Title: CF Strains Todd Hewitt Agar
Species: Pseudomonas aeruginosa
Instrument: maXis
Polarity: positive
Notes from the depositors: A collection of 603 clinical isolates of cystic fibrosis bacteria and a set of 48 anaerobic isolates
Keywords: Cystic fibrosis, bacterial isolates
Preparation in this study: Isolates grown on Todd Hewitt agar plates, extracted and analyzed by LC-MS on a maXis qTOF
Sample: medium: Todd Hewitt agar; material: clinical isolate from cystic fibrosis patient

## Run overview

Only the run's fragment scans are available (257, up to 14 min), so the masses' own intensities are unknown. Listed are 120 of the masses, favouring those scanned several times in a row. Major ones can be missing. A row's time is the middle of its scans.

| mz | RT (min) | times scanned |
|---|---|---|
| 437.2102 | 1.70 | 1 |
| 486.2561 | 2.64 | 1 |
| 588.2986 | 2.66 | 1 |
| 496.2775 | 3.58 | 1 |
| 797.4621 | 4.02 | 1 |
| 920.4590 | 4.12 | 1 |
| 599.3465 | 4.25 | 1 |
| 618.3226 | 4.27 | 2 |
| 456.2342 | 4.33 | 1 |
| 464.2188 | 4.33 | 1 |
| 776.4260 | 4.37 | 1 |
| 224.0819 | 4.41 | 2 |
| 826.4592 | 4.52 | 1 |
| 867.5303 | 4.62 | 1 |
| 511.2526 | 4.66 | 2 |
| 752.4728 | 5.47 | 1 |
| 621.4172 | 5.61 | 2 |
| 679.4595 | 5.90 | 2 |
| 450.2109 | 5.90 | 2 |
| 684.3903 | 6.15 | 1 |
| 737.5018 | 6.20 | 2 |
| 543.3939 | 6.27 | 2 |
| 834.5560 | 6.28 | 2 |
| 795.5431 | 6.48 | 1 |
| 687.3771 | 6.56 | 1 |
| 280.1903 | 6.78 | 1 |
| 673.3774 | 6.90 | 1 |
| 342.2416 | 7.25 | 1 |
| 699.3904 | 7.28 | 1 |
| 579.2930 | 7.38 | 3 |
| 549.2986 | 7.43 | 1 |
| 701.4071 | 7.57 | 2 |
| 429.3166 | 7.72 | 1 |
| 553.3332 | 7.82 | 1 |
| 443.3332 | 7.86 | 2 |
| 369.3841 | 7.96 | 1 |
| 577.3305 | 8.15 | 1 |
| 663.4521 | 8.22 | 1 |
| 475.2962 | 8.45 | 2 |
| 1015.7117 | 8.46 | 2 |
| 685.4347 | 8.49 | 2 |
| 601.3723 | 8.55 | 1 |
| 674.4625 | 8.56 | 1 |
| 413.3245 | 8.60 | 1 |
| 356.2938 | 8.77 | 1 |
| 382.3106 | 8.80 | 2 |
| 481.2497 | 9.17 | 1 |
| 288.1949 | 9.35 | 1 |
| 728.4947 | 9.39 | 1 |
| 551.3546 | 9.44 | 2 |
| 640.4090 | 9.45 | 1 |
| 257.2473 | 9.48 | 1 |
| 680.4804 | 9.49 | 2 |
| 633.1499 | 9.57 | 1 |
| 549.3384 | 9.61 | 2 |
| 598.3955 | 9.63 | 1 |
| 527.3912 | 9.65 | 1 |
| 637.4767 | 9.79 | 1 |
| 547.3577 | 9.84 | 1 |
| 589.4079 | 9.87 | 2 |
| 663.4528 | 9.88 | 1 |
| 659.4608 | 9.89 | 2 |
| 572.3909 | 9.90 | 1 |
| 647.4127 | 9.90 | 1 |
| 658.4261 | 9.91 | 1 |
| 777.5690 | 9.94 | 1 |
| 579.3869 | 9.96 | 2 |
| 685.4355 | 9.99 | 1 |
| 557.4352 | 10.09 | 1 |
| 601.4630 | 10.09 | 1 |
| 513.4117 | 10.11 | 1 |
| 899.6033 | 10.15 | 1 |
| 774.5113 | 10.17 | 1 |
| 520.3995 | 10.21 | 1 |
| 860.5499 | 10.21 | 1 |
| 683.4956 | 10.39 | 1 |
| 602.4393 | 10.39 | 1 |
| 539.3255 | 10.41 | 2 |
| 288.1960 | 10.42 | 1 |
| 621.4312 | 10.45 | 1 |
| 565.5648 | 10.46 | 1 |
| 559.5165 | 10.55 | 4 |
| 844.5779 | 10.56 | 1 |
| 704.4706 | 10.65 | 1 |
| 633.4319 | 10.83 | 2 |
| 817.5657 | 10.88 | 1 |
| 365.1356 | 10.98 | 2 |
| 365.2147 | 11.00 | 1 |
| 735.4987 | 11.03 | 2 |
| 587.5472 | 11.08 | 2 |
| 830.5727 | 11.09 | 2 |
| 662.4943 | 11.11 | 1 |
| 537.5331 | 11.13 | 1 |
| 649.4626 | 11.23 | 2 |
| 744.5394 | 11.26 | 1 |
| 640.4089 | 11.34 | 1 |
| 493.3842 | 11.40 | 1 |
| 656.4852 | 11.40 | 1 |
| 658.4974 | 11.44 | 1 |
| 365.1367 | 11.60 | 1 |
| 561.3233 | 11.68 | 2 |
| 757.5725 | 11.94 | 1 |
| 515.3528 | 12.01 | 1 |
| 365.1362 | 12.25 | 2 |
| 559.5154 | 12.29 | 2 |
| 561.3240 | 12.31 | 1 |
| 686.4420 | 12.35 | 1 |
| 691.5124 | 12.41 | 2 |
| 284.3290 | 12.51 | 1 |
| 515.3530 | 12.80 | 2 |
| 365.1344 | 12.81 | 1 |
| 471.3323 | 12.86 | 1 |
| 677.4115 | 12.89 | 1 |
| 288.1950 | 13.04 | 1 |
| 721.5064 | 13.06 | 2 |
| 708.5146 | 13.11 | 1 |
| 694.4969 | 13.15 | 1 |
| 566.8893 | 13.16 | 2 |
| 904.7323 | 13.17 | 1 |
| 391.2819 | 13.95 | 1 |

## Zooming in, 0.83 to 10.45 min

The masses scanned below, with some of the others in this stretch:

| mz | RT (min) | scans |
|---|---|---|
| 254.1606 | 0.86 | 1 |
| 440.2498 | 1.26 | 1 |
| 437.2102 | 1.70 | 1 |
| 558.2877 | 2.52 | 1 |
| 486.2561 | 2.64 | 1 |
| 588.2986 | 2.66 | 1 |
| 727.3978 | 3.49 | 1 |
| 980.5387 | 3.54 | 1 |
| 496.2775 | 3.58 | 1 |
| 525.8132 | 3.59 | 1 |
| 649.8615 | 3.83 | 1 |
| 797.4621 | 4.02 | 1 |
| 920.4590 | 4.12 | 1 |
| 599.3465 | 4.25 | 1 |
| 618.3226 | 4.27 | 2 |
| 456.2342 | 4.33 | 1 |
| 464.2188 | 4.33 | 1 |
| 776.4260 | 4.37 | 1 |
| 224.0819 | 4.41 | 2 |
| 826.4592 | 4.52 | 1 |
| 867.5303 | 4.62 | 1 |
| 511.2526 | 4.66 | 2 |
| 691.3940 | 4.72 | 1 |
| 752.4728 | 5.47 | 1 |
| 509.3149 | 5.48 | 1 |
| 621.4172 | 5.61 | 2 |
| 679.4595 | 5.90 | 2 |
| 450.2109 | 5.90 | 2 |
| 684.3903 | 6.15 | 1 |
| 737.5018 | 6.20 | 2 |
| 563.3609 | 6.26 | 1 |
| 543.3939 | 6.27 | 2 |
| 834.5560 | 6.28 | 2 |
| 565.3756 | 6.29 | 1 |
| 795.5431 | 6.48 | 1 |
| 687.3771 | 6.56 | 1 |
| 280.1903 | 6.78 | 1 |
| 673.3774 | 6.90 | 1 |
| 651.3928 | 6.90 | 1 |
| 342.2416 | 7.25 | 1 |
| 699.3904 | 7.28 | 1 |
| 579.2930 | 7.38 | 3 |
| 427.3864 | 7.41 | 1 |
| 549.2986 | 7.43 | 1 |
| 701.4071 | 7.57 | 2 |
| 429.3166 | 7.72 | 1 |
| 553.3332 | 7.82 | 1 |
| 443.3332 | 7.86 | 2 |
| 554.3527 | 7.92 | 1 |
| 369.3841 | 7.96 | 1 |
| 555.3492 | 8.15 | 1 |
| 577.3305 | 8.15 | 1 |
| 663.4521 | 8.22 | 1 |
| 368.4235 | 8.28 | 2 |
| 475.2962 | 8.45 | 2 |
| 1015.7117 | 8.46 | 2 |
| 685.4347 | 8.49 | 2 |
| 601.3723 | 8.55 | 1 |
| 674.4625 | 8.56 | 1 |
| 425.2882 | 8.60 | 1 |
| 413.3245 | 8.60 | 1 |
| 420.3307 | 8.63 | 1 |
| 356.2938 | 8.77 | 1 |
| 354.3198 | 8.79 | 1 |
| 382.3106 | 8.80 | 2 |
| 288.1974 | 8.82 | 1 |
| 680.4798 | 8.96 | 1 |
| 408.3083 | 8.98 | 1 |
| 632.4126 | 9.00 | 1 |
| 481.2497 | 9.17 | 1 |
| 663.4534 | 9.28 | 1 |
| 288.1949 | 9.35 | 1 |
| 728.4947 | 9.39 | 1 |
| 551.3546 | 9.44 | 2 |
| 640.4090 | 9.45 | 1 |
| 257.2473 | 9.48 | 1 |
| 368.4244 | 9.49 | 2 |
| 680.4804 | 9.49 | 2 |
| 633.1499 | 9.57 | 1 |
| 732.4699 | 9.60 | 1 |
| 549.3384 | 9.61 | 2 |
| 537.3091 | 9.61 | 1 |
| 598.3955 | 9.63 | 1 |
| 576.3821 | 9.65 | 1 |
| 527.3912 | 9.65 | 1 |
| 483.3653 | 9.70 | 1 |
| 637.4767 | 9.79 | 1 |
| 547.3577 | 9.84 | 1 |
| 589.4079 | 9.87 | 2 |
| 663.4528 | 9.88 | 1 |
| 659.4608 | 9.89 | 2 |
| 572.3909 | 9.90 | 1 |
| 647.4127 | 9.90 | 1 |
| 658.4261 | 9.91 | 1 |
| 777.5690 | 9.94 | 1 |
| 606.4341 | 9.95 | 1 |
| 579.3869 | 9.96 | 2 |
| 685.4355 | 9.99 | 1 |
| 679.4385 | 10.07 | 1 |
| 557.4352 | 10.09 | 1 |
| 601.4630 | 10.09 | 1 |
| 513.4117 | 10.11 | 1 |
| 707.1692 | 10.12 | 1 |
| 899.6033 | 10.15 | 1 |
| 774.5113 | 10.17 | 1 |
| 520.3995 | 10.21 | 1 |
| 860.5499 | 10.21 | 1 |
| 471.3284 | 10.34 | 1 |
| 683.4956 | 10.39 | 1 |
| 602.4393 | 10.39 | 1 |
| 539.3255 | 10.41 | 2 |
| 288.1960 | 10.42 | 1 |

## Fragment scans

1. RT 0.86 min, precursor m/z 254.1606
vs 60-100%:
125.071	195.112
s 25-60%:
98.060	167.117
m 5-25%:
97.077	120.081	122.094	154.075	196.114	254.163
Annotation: [M+H]+ of C11H19N5O2; a weak lead is Verpacamide A, NC(N)=NCCCC1NC(=O)C2CCCN2C1=O or something close to it. Estimated probability 0.50. Class: Carboxylic acids and derivatives.
Assigned peaks: 254.163 C11H20N5O2+ precursor | 195.112 C10H15N2O2+ (loss of CH5N3) | 167.117 C9H15N2O+ (loss of C2H5N3O) | 125.071 C6H9N2O+ | 120.081 C8H10N+ | 98.060 C5H8NO+ | 97.077 C5H9N2+

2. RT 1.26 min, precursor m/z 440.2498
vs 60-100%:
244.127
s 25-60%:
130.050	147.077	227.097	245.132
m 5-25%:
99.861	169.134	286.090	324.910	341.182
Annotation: Fragments with one fitting formula: 169.134 C9H17N2O+.

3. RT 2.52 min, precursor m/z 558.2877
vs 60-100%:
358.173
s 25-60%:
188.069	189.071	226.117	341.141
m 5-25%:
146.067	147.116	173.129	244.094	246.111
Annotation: Ion C23H40N7O9+, likely [M+H]+ of C23H39N7O9; structure open. Estimated probability 0.83. Class: Polypeptides. A better scan would help confirm this.
Possible structures for C23H39N7O9 [M+H]+ (probability): CC(C)CC(NC(=O)C(N)CO)C(=O)N1CCCC1C(=O)NC(CCC(N)=O)C(=O)NC(CC(N)=O)C(=O)O, p=0.13 | CCC(C)C(NC(=O)C(N)CO)C(=O)N1CCCC1C(=O)NC(CCC(N)=O)C(=O)NC(CC(N)=O)C(=O)O (in silico), p=0.07 | not listed, p=0.80
Assigned peaks: 358.173 C14H24N5O6+ | 341.141 C9H21N6O8+ | 246.111 C14H16NO3+ | 226.117 C10H16N3O3+ | 188.069 C11H10NO2+ | 173.129 C8H17N2O2+ | 147.116 C11H15+

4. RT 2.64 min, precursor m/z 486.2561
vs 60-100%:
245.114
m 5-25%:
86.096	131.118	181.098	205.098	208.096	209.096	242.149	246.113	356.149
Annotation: Ion formula probably C21H36N5O8+. Estimated probability 0.58.
Assigned peaks: 246.113 C14H16NO3+ | 245.114 C10H17N2O5+ | 242.149 C11H20N3O3+ | 209.096 C15H13O+ | 208.096 C11H14NO3+ | 181.098 C9H13N2O2+ | 131.118 C6H15N2O+ | 86.096 C5H12N+

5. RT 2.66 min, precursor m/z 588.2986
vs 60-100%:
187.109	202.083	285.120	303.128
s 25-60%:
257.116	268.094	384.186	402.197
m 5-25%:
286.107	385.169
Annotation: Ion C24H42N7O10+, likely [M+H]+ of C24H41N7O10; structure open. Estimated probability 0.89. Class: Carboxylic acids and derivatives. A better scan would help confirm this.
Assigned peaks: 402.197 C16H28N5O7+ | 257.116 C16H17O3+

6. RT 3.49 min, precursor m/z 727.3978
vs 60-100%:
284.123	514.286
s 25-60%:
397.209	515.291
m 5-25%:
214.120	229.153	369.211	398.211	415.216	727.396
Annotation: Ion formula probably C32H55N8O11+. Estimated probability 0.88.

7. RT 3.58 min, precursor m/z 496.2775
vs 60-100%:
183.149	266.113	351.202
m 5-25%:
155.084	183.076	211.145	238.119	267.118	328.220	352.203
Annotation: Ion C23H38N5O7+, likely [M+H]+ of C23H37N5O7; structure open. Estimated probability 0.95. Class: Polypeptides.
Possible structures for C23H37N5O7 [M+H]+ (probability): CCC(C)C(NC(=O)C1CCCN1C(=O)CNC(=O)C1CCC(=O)N1)C(=O)NC(C(=O)O)C(C)C (in silico), p=0.15 | CC(C)CC(NC(=O)C1CCCN1C(=O)CNC(=O)C1CCC(=O)N1)C(=O)NC(C(=O)O)C(C)C (in silico), p=0.04 | not listed, p=0.81
Assigned peaks: 351.202 C17H27N4O4+ | 266.113 C12H16N3O4+ | 211.145 C11H19N2O2+ | 183.149 C10H19N2O+ | 183.076 C8H11N2O3+ | 155.084 C12H11+

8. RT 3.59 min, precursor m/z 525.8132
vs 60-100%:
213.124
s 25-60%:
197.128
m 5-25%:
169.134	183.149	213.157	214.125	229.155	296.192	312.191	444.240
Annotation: Fragments with one fitting formula: 169.134 C9H17N2O+.

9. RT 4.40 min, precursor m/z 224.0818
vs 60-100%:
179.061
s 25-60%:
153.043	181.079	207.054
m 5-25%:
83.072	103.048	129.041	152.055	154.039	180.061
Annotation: [M+H]+ of C13H9N3O; a weak lead is phenazine-1-carboxamide, NC(=O)c1cccc2nc3ccccc3nc12 or something close to it. Estimated probability 0.58.
Possible structures for C13H9N3O [M+H]+ (probability): phenazine-1-carboxamide, NC(=O)c1cccc2nc3ccccc3nc12, p=0.43 | phenazine-2-carboxamide, NC(=O)c1ccc2nc3ccccc3nc2c1, p=0.05 | not listed, p=0.52
Assigned peaks: 207.054 C13H7N2O+ (loss of NH3) | 179.061 C12H7N2+ (loss of CH3NO)

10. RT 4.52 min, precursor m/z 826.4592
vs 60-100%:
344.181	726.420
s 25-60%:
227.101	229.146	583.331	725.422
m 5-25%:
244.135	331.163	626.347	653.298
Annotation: Ion formula probably C42H68NO15+. Estimated probability 0.58.
Possible structures for C42H67NO15 [M+H]+ (probability): Carbomycin b, COC1C(OC(C)=O)CC(=O)OC(C)CC=CC=CC(=O)C(C)CC(CC=O)C1OC1OC(C)C(OC2CC(C)(O)C(OC(=O)CC(C)C)C(C)O2)C(N(C)C)C1O, p=0.14 | COC1C(OC(C)=O)CC(=O)OC(C)CC=CC=CC(=O)C(C)CC(C=O)CC1OC1OC(C)C(OC2CC(C)(O)C(OC(=O)CC(C)C)C(C)O2)C(N(C)C)C1O, p=0.03 | not listed, p=0.83
Assigned peaks: 626.347 C32H52NO11+ | 583.331 C27H51O13+

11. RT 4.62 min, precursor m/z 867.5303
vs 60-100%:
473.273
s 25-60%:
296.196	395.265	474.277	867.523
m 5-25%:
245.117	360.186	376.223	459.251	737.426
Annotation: Ion C45H71N8O9+, likely [M+H]+ of C45H70N8O9; structure open. A better scan would help confirm this. Estimated probability 0.74.
Assigned peaks: 867.523 C45H71N8O9+ precursor | 360.186 C14H26N5O6+ | 296.196 C15H26N3O3+ | 245.117 C15H17O3+

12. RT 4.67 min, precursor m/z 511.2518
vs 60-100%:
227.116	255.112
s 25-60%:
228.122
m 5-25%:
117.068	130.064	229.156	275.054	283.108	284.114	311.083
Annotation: Ion C27H35N4O6+, likely [M+H]+ of C27H34N4O6; structure open. A better scan would help confirm this. Estimated probability 0.79.
Assigned peaks: 284.114 C13H18NO6+ | 283.108 C16H15N2O3+ | 255.112 C15H15N2O2+ | 227.116 C14H15N2O+ | 130.064 C9H8N+

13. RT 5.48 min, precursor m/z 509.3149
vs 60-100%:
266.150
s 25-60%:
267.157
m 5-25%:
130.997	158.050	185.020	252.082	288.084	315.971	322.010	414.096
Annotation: [2M+Na]+ of C16H21NO; best candidate, uncertain: HHQ, CCCCCCCc1cc(=O)c2ccccc2[nH]1. Another ion of the same compound would help confirm this. Estimated probability 0.70.
Assigned peaks: 266.150 C16H21NNaO+

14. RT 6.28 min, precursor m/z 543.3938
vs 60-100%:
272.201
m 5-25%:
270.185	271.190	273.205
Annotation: Ion formula probably C36H51N2O2+. Estimated probability 0.82.
Assigned peaks: 272.201 C18H26NO+ | 270.185 C18H24NO+

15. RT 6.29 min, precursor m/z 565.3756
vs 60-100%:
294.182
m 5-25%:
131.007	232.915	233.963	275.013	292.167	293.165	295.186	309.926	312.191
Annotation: Ion formula probably C36H50N2NaO2+. Another ion of the same compound would help confirm this. Estimated probability 0.81.
Assigned peaks: 312.191 C18H27NNaO2+ | 293.165 C19H21N2O+

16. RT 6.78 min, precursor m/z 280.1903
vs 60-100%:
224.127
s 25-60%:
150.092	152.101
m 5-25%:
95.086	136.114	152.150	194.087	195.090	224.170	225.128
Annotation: Ion C16H26NO3+, likely [M+H]+ of C16H25NO3; structure open.

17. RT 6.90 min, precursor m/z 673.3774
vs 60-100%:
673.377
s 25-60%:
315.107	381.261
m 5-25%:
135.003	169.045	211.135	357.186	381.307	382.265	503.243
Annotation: Ion C32H58NaO13+, likely [M+Na]+ of C32H58O13; structure open.

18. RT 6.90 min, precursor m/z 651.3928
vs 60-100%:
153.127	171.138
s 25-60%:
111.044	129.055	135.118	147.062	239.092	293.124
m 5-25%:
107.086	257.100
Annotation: Appears at about the same time as scan 17, and the two masses fit one molecule, C32H58O13, as [M+Na]+ there and [M+H]+ here. The ion is then C32H59O13+.
Possible structures for C32H58O13 [M+H]+ (probability): Rha-Rha-C10-C10, CCCCCCCC(CC(=O)O)OC(=O)CC(CCCCCCC)OC1OC(C)C(O)C(O)C1OC1OC(C)C(O)C(O)C1O, p=0.49 | CCCCCCCC(CC(=O)O)OC(=O)CC(CCCCCCC)OC1OC(C)C(O)C(OC2OC(C)C(O)C(O)C2O)C1O, p=0.08 | not listed, p=0.43
Assigned peaks: 293.124 C12H21O8+ | 257.100 C12H17O6+ | 239.092 C12H15O5+ | 171.138 C10H19O2+ | 153.127 C10H17O+ | 135.118 C10H15+ | 129.055 C6H9O3+ | 111.044 C6H7O2+ | 107.086 C8H11+

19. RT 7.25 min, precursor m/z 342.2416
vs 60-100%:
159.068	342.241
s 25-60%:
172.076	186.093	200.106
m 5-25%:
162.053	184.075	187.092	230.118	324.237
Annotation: Composition C22H32NO2+; not identified further. Estimated probability 0.96.
Assigned peaks: 342.241 C22H32NO2+ precursor | 230.118 C14H16NO2+ | 200.106 C13H14NO+ | 184.075 C12H10NO+ | 172.076 C11H10NO+

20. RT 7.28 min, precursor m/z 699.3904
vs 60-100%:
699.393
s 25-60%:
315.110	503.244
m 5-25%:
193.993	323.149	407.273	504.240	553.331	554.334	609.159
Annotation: Losses from the precursor: C6H10O4 to 553.331. Ranked ion formulas (unconfirmed): C42H50F3N4O2+, score 0.36.

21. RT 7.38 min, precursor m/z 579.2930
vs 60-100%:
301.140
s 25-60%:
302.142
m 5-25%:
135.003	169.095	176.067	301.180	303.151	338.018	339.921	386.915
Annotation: Ion C32H44NaO8+, likely [2M+Na]+ of C16H22O4; structure open. Another ion of the same compound would help confirm this. Estimated probability 0.75.
Assigned peaks: 301.180 C19H25O3+ | 301.140 C16H22NaO4+

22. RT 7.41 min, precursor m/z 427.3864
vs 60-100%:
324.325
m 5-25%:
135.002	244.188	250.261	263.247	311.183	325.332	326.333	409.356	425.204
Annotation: Ion C25H51N2O3+, likely [M+H]+ of C25H50N2O3; structure open. Estimated probability 0.75. Class: Carboxylic acids and derivatives.
Possible structures for C25H50N2O3 [M+H]+ (probability): carboxymethyl-dimethyl-[3-(octadecanoylamino)propyl]azanium, CCCCCCCCCCCCCCCCCC(=O)NCCC[N+](C)(C)CC(=O)[O-], p=0.38 | CC(C)CCCCCCCCCCCCCCC(=O)NCCC[N+](C)(C)CC(=O)[O-], p=0.06 | not listed, p=0.56
Assigned peaks: 324.325 C21H42NO+ | 244.188 C13H26NO3+

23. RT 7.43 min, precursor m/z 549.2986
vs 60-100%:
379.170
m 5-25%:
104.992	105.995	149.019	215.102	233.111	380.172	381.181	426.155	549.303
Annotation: Ranked ion formulas (unconfirmed): C29H45N2O6S+, score 0.10.

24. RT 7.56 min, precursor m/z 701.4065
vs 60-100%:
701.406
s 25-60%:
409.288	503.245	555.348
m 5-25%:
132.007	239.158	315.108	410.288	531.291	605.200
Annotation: [M+Na]+ of C34H62O13; a weak lead is CCCCCCCCCC(CC(=O)O)OC(=O)CC(CCCCCCC)OC1OC(C)C(O)C(O)C1OC1OC(C)C(O)C(O)C1O or something close to it. Estimated probability 0.52. Class: Fatty Acyls. A better scan would help confirm this.
Possible structures for C34H62O13 [M+Na]+ (probability): CCCCCCCCCC(CC(=O)O)OC(=O)CC(CCCCCCC)OC1OC(C)C(O)C(O)C1OC1OC(C)C(O)C(O)C1O, p=0.34 | not listed, p=0.66
Assigned peaks: 701.406 C34H62NaO13+ precursor | 555.348 C28H52NaO9+ | 409.288 C22H42NaO5+ | 315.108 C14H19O8+

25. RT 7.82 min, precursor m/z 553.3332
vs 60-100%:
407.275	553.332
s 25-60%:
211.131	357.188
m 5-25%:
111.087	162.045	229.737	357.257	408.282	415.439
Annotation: Ion C28H50NaO9+, likely [M+Na]+ of C28H50O9; structure open. Estimated probability 0.91. Class: Fatty Acyls. A better scan would help confirm this.
Possible structures for C28H50O9 [M+Na]+ (probability): CCCCCCC=CCC(CC(=O)OC(CCCCCCC)CC(=O)O)OC1OC(C)C(O)C(O)C1O, p=0.11 | CCCCCCCC=CC(CC(=O)O)OC(=O)CC(CCCCCCC)OC1OC(C)C(O)C(O)C1O (in silico), p=0.10 | not listed, p=0.79
Assigned peaks: 553.332 C28H50NaO9+ precursor | 407.275 C22H40NaO5+ | 357.257 C18H38NaO5+

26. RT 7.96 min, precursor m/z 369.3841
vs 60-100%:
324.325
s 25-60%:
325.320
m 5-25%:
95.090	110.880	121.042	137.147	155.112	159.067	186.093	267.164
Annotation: Ion formula probably C23H49N2O+. Estimated probability 0.87.
Possible structures for C23H48N2O [M+H]+ (probability): Stearamidopropyl dimethylamine, CCCCCCCCCCCCCCCCCC(=O)NCCCN(C)C, p=0.24 | N-[3-(dimethylamino)propyl]-16-methylheptadecanamide, CC(C)CCCCCCCCCCCCCCC(=O)NCCCN(C)C, p=0.18 | N-[1-(dimethylamino)propan-2-yl]octadecanamide, CCCCCCCCCCCCCCCCCC(=O)NC(C)CN(C)C, p=0.04 | not listed, p=0.54
Assigned peaks: 325.320 C20H41N2O+ (loss of C3H8) | 324.325 C21H42NO+ (loss of C2H7N)

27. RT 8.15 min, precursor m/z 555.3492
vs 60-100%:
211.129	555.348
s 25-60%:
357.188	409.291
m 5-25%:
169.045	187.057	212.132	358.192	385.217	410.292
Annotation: [M+Na]+ of C28H52O9; a weak lead is CCCCCCCCCC(CC(=O)O)OC(=O)CC(CCCCCCC)OC1OC(C)C(O)C(O)C1O or something close to it. Estimated probability 0.51. Class: Fatty Acyls.
Possible structures for C28H52O9 [M+Na]+ (probability): CCCCCCCCCC(CC(=O)O)OC(=O)CC(CCCCCCC)OC1OC(C)C(O)C(O)C1O, p=0.40 | CCCCCCCCCC(CC(=O)OC(CCCCCCC)CC(=O)O)OC1OC(C)C(O)C(O)C1O, p=0.15 | not listed, p=0.45
Assigned peaks: 555.348 C28H52NaO9+ precursor | 409.291 C22H42NaO5+ | 385.217 C18H34NaO7+ | 211.129 C10H20NaO3+ | 187.057 C6H12NaO5+

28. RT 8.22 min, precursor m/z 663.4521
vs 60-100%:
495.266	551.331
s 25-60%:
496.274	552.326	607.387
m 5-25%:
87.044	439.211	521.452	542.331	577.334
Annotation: [M+H]+ of C42H63O4P; a weak lead is Tris(2,4-di-tert-butylphenyl)phosphate, CC(C)(C)c1ccc(OP(=O)(Oc2ccc(C(C)(C)C)cc2C(C)(C)C)Oc2ccc(C(C)(C)C)cc2C(C)(C)C)c(C(C)(C)C)c1 or something close to it. Estimated probability 0.58. Class: Organic phosphoric acids and derivatives.
Possible structures for C42H63O4P [M+H]+ (probability): Tris(2,4-di-tert-butylphenyl)phosphate, CC(C)(C)c1ccc(OP(=O)(Oc2ccc(C(C)(C)C)cc2C(C)(C)C)Oc2ccc(C(C)(C)C)cc2C(C)(C)C)c(C(C)(C)C)c1, p=0.43 | tris(2,6-ditert-butylphenyl) phosphate, CC(C)(C)c1cccc(C(C)(C)C)c1OP(=O)(Oc1c(C(C)(C)C)cccc1C(C)(C)C)Oc1c(C(C)(C)C)cccc1C(C)(C)C, p=0.06 | not listed, p=0.51
Assigned peaks: 607.387 C38H56O4P+ (loss of C4H8) | 551.331 C34H48O4P+ | 495.266 C30H40O4P+

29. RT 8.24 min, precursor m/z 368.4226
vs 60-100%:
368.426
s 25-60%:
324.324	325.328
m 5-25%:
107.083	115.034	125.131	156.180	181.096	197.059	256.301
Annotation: Ion formula probably C25H54N+. A better scan would help confirm this. Some main peaks are unassigned, so the spectrum may be mixed.

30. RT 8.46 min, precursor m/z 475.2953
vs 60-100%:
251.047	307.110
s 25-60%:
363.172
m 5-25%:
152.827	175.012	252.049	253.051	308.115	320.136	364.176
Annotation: Ion formula probably C28H44O4P+. A better scan would help confirm this. Estimated probability 0.82.
Possible structures for C28H43O4P [M+H]+ (probability): CC(C)(C)CC(C)(C)c1ccc(OP(=O)(O)Oc2ccc(C(C)(C)CC(C)(C)C)cc2)cc1, p=0.15 | bis(4-tert-butylphenyl) 2-ethylhexyl phosphate, CCCCC(CC)COP(=O)(Oc1ccc(C(C)(C)C)cc1)Oc1ccc(C(C)(C)C)cc1, p=0.04 | bis(4-octylphenyl) hydrogen phosphate, CCCCCCCCc1ccc(OP(=O)(O)Oc2ccc(CCCCCCCC)cc2)cc1, p=0.03 | bis(2,4-ditert-butylphenyl) hydrogen phosphate, CC(C)(C)c1ccc(OP(=O)(O)Oc2ccc(C(C)(C)C)cc2C(C)(C)C)c(C(C)(C)C)c1, p=0.03 | not listed, p=0.75
Assigned peaks: 363.172 C20H28O4P+ | 307.110 C16H20O4P+

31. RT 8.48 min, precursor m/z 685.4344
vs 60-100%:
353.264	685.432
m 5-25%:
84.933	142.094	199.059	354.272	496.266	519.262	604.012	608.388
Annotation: Composition C42H63NaO4P+; not identified further. Another ion of the same compound would help confirm this.

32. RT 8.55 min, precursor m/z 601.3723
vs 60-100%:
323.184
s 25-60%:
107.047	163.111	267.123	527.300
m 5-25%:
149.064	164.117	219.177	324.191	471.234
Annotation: Ion C35H53O8+, likely [M+H]+ of C35H52O8; structure open. Estimated probability 0.74. Class: Benzene and substituted derivatives.
Possible structures for C35H52O8 [M+H]+ (probability): CC(C)(C)c1cc(CCC(=O)OCC(CO)(CO)COC(=O)CCc2cc(C(C)(C)C)c(O)c(C(C)(C)C)c2)ccc1O (in silico), p=0.12 | not listed, p=0.88
Assigned peaks: 527.300 C31H43O7+ (loss of C4H10O) | 471.234 C27H35O7+ | 323.184 C18H27O5+ | 267.123 C14H19O5+ | 163.111 C11H15O+

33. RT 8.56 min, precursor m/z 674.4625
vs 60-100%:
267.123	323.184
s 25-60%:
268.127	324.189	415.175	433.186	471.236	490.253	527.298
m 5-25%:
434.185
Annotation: [M+NH4]+ of C39H60O8, probably CC(C)(C)c1cc(CCC(=O)OCC(CO)(CO)COC(=O)CCc2cc(C(C)(C)C)c(O)c(C(C)(C)C)c2)cc(C(C)(C)C)c1O. Estimated probability 0.75.
Possible structures for C39H60O8 [M+NH4]+ (probability): CC(C)(C)c1cc(CCC(=O)OCC(CO)(CO)COC(=O)CCc2cc(C(C)(C)C)c(O)c(C(C)(C)C)c2)cc(C(C)(C)C)c1O, p=0.75 | not listed, p=0.25
Assigned peaks: 433.186 C23H29O8+ | 323.184 C18H27O5+ | 267.123 C14H19O5+

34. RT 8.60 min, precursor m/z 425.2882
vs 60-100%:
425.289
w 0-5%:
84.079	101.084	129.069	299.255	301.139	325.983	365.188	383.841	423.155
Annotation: Ion formula probably C22H42NaO6+. Another ion of the same compound would help confirm this.

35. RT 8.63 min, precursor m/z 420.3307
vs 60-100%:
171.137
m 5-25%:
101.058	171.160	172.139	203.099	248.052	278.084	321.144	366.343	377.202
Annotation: [M+NH4]+ of C22H42O6; a weak lead is Triethylene glycol bis(2-ethylhexanoate), CCCCC(CC)C(=O)OCCOCCOCCOC(=O)C(CC)CCCC or something close to it. Estimated probability 0.53.
Possible structures for C22H42O6 [M+NH4]+ (probability): Triethylene glycol bis(2-ethylhexanoate), CCCCC(CC)C(=O)OCCOCCOCCOC(=O)C(CC)CCCC, p=0.33 | 2-[2-(2-octanoyloxyethoxy)ethoxy]ethyl octanoate, CCCCCCCC(=O)OCCOCCOCCOC(=O)CCCCCCC, p=0.04 | CCCC(CCC)C(=O)OCCOCCOCCOC(=O)C(CCC)CCC (in silico), p=0.03 | not listed, p=0.60
Assigned peaks: 171.137 C10H19O2+ | 101.058 C5H9O2+

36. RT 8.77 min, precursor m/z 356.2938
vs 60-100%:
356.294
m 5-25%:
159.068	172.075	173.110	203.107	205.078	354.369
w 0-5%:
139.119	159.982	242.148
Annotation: Composition C24H38NO+; not identified further. A better scan would help confirm this.

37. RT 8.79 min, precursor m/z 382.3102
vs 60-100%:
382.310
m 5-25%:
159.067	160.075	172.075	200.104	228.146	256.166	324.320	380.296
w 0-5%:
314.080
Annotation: Composition C26H40NO+; not identified further.

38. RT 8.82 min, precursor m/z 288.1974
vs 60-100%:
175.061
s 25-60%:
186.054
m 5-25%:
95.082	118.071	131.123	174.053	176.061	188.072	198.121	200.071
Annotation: Composition C18H26NO2+; not identified further. A better scan would help confirm this. Some main peaks are unassigned, so the spectrum may be mixed.

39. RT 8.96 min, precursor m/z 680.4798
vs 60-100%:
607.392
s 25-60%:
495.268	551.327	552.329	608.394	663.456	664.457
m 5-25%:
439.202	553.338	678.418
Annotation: Likely Tris(2,4-di-tert-butylphenyl)phosphate, CC(C)(C)c1ccc(OP(=O)(Oc2ccc(C(C)(C)C)cc2C(C)(C)C)Oc2ccc(C(C)(C)C)cc2C(C)(C)C)c(C(C)(C)C)c1 or a close isomer (C42H63O4P, [M+NH4]+). Estimated probability 0.80. Class: Organic phosphoric acids and derivatives.
Possible structures for C42H63O4P [M+NH4]+ (probability): Tris(2,4-di-tert-butylphenyl)phosphate, CC(C)(C)c1ccc(OP(=O)(Oc2ccc(C(C)(C)C)cc2C(C)(C)C)Oc2ccc(C(C)(C)C)cc2C(C)(C)C)c(C(C)(C)C)c1, p=0.37 | not listed, p=0.63
Assigned peaks: 663.456 C42H64O4P+ (loss of NH3) | 607.392 C38H56O4P+ (loss of C4H11N) | 553.338 C34H50O4P+ | 551.327 C34H48O4P+ | 495.268 C30H40O4P+ | 439.202 C26H32O4P+

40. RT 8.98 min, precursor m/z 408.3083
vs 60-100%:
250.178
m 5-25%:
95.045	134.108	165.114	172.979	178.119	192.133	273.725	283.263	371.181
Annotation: Ranked ion formulas (unconfirmed): C24H42NO4+, score 0.10.

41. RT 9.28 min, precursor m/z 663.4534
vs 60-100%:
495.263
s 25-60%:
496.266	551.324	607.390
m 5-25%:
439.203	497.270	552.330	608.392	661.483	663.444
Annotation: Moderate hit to Tris(2,4-di-tert-butylphenyl)phosphate, CC(C)(C)c1ccc(OP(=O)(Oc2ccc(C(C)(C)C)cc2C(C)(C)C)Oc2ccc(C(C)(C)C)cc2C(C)(C)C)c(C(C)(C)C)c1; C42H63O4P as [M+H]+. The formula is firmer than the structure. (Organic acids and derivatives / Organic phosphoric acids and derivatives).
Assigned peaks: 663.444 C42H64O4P+ precursor | 607.390 C38H56O4P+ (loss of C4H8) | 495.263 C30H40O4P+ | 439.203 C26H32O4P+

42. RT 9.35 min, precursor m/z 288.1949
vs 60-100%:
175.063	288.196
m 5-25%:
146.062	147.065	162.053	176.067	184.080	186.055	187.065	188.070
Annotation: Composition C18H26NO2+; not identified further.

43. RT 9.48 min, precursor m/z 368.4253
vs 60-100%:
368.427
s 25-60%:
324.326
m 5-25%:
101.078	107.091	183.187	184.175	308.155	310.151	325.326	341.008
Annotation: Ion formula probably C25H54N+. A better scan would help confirm this.

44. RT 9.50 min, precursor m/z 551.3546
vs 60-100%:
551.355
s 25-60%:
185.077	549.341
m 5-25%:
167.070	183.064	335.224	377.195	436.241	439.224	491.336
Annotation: Ion formula probably C29H52NaO8+. A better scan would help confirm this.

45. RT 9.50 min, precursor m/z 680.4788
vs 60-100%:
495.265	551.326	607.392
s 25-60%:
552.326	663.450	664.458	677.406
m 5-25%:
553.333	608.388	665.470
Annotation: Ion formula probably C42H67NO4P+. Estimated probability 0.58. Class: Organic phosphoric acids and derivatives.
Assigned peaks: 663.450 C42H64O4P+ (loss of NH3) | 608.388 C37H55NO4P+ (loss of C5H12) | 607.392 C38H56O4P+ (loss of C4H11N) | 552.326 C33H47NO4P+ | 551.326 C34H48O4P+ | 495.265 C30H40O4P+

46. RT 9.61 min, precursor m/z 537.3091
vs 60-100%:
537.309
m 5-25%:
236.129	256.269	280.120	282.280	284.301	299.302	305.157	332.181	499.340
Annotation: Ion formula probably C33H42N2NaO3+. Another ion of the same compound would help confirm this.

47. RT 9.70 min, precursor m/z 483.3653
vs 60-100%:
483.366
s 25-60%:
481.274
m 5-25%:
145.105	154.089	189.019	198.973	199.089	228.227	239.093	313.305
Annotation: Ion formula probably C26H52NaO6+. Another ion of the same compound would help confirm this. Some main peaks are unassigned, so the spectrum may be mixed.

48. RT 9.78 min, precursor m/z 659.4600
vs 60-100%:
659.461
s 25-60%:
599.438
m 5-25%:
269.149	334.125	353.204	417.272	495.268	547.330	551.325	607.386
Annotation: Ion formula probably C36H64N2NaO7+. The call may need more than this one scan. Estimated probability 0.51.
Assigned peaks: 659.461 C36H64N2NaO7+ precursor | 599.438 C34H60N2NaO5+ (loss of C2H4O2) | 547.330 C28H48N2NaO7+

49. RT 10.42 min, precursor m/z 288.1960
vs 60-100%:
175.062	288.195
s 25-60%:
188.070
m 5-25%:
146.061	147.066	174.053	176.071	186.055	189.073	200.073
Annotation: Composition C18H26NO2+; not identified further. Estimated probability 0.97. Class: Quinolines and derivatives.
Assigned peaks: 288.195 C18H26NO2+ precursor | 188.070 C11H10NO2+ | 176.071 C10H10NO2+

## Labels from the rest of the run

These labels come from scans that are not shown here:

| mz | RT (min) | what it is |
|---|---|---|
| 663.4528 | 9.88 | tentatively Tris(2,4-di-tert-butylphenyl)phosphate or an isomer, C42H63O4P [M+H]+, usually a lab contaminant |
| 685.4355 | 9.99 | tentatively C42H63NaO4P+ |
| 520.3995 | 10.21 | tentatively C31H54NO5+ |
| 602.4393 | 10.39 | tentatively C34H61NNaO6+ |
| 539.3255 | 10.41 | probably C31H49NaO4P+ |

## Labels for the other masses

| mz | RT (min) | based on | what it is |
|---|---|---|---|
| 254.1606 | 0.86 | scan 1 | tentatively Verpacamide A or an isomer, C11H19N5O2 [M+H]+ |
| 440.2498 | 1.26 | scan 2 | no label |
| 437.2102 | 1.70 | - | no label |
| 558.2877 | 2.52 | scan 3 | probably C23H39N7O9 [M+H]+ |
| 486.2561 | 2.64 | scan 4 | tentatively C21H36N5O8+ |
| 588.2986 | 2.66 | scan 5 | probably C24H41N7O10 [M+H]+ |
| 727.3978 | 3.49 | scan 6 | tentatively C32H55N8O11+ |
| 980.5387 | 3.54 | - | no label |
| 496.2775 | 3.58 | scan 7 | probably C23H37N5O7 [M+H]+ |
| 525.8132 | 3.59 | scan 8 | no label |
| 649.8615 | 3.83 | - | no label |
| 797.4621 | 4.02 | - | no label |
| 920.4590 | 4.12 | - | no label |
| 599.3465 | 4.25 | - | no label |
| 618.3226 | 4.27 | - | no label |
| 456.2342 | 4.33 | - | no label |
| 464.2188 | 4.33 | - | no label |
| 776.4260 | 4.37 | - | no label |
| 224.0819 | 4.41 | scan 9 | tentatively phenazine-1-carboxamide or an isomer, C13H9N3O [M+H]+ |
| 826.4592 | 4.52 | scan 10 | tentatively C42H68NO15+ |
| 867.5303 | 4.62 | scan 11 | probably C45H70N8O9 [M+H]+ |
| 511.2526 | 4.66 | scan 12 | probably C27H34N4O6 [M+H]+ |
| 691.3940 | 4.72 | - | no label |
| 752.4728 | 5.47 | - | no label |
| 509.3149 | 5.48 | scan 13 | tentatively HHQ, C16H21NO [2M+Na]+ |
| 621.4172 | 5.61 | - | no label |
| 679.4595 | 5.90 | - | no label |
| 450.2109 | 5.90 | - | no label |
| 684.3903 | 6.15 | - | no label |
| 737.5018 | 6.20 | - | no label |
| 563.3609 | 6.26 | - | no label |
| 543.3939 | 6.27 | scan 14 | tentatively C36H51N2O2+ |
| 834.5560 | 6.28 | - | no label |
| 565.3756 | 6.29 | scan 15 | tentatively C36H50N2NaO2+ |
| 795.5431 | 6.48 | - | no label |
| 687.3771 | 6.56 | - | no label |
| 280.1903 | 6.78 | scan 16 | probably C16H25NO3 [M+H]+ |
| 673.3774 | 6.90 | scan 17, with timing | probably [M+Na]+ of the molecule that gives 651.3928 (C32H58O13) |
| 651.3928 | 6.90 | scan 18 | probably C32H58O13 [M+H]+ |
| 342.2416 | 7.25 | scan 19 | C22H32NO2+ |
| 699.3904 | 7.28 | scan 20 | no label |
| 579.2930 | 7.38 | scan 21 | probably C16H22O4 [2M+Na]+ |
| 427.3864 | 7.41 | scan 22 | probably C25H50N2O3 [M+H]+ |
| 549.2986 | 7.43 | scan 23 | no label |
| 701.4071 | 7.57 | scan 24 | tentatively CCCCCCCCCC(CC(=O)O)OC(=O)CC(CCCCCCC)OC1OC(C)C(O)C(O)C1OC1OC(C)C(O)C(O)C1O or an isomer, C34H62O13 [M+Na]+ |
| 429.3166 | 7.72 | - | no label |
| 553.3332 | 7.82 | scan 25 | probably C28H50O9 [M+Na]+ |
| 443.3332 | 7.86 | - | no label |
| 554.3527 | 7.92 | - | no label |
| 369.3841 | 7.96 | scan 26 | tentatively C23H49N2O+ |
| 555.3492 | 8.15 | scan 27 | tentatively CCCCCCCCCC(CC(=O)O)OC(=O)CC(CCCCCCC)OC1OC(C)C(O)C(O)C1O or an isomer, C28H52O9 [M+Na]+ |
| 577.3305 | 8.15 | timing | probably [M+2Na-H]+ of the molecule that gives 555.3492 (C28H52O9) |
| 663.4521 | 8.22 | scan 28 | tentatively Tris(2,4-di-tert-butylphenyl)phosphate or an isomer, C42H63O4P [M+H]+, usually a lab contaminant |
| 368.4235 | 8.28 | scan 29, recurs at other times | tentatively C25H54N+ (the spectrum may be mixed) (perhaps background, or a peak's tail) |
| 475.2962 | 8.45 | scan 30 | tentatively C28H44O4P+ |
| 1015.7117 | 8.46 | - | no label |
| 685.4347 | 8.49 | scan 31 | probably C42H63NaO4P+ |
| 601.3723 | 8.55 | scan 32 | probably C35H52O8 [M+H]+ |
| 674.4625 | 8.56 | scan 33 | likely CC(C)(C)c1cc(CCC(=O)OCC(CO)(CO)COC(=O)CCc2cc(C(C)(C)C)c(O)c(C(C)(C)C)c2)cc(C(C)(C)C)c1O, C39H60O8 [M+NH4]+, usually a lab contaminant |
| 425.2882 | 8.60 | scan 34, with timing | probably [M+Na]+ of the molecule that gives 420.3307 (tentatively Triethylene glycol bis(2-ethylhexanoate) or an isomer), usually a lab contaminant |
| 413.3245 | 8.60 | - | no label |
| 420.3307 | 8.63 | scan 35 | tentatively Triethylene glycol bis(2-ethylhexanoate) or an isomer, C22H42O6 [M+NH4]+, usually a lab contaminant |
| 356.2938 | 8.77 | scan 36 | probably C24H38NO+ |
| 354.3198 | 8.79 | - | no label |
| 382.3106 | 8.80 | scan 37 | probably C26H40NO+ |
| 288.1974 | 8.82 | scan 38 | probably C18H26NO2+ (the spectrum may be mixed) |
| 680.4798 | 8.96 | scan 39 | likely Tris(2,4-di-tert-butylphenyl)phosphate or an isomer, C42H63O4P [M+NH4]+, usually a lab contaminant |
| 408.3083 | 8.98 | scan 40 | no label |
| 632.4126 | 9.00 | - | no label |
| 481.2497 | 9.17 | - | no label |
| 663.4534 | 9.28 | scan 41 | tentatively Tris(2,4-di-tert-butylphenyl)phosphate or an isomer, C42H63O4P [M+H]+, usually a lab contaminant |
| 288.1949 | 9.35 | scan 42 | probably C18H26NO2+ |
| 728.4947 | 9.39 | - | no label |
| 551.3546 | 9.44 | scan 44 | tentatively C29H52NaO8+ |
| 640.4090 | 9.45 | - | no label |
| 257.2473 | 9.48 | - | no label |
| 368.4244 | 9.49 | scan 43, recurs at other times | tentatively C25H54N+ (perhaps background, or a peak's tail) |
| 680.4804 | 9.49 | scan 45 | tentatively C42H67NO4P+ |
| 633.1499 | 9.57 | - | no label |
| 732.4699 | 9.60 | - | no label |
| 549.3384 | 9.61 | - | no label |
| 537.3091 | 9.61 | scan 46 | tentatively C33H42N2NaO3+ |
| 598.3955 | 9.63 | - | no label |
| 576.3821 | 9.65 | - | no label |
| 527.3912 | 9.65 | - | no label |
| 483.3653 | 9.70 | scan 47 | tentatively C26H52NaO6+ (the spectrum may be mixed) |
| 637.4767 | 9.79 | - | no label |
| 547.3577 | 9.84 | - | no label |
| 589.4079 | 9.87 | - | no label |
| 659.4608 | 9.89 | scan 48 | tentatively C36H64N2NaO7+ |
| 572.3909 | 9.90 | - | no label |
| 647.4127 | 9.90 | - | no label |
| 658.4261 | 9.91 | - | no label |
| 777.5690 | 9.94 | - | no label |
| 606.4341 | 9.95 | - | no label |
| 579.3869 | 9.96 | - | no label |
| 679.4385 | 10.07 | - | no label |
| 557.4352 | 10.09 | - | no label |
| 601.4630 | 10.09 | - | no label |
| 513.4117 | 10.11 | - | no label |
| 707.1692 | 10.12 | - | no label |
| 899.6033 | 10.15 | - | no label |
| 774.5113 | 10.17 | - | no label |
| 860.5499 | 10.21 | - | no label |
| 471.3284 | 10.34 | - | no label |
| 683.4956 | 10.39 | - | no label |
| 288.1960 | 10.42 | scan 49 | C18H26NO2+ |

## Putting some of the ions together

- At 6.90 min, 2 masses probably come from one molecule, C32H58O13: 651.3928 [M+H]+ and 673.3774 [M+Na]+.
- At 8.15 min, 2 masses probably come from one molecule, tentatively CCCCCCCCCC(CC(=O)O)OC(=O)CC(CCCCCCC)OC1OC(C)C(O)C(O)C1O or an isomer (C28H52O9): 555.3492 [M+Na]+ and 577.3305 [M+2Na-H]+.
- At 8.63 min, 2 masses probably come from one molecule, tentatively Triethylene glycol bis(2-ethylhexanoate) or an isomer (C22H42O6), usually a lab contaminant: 420.3307 [M+NH4]+ and 425.2882 [M+Na]+.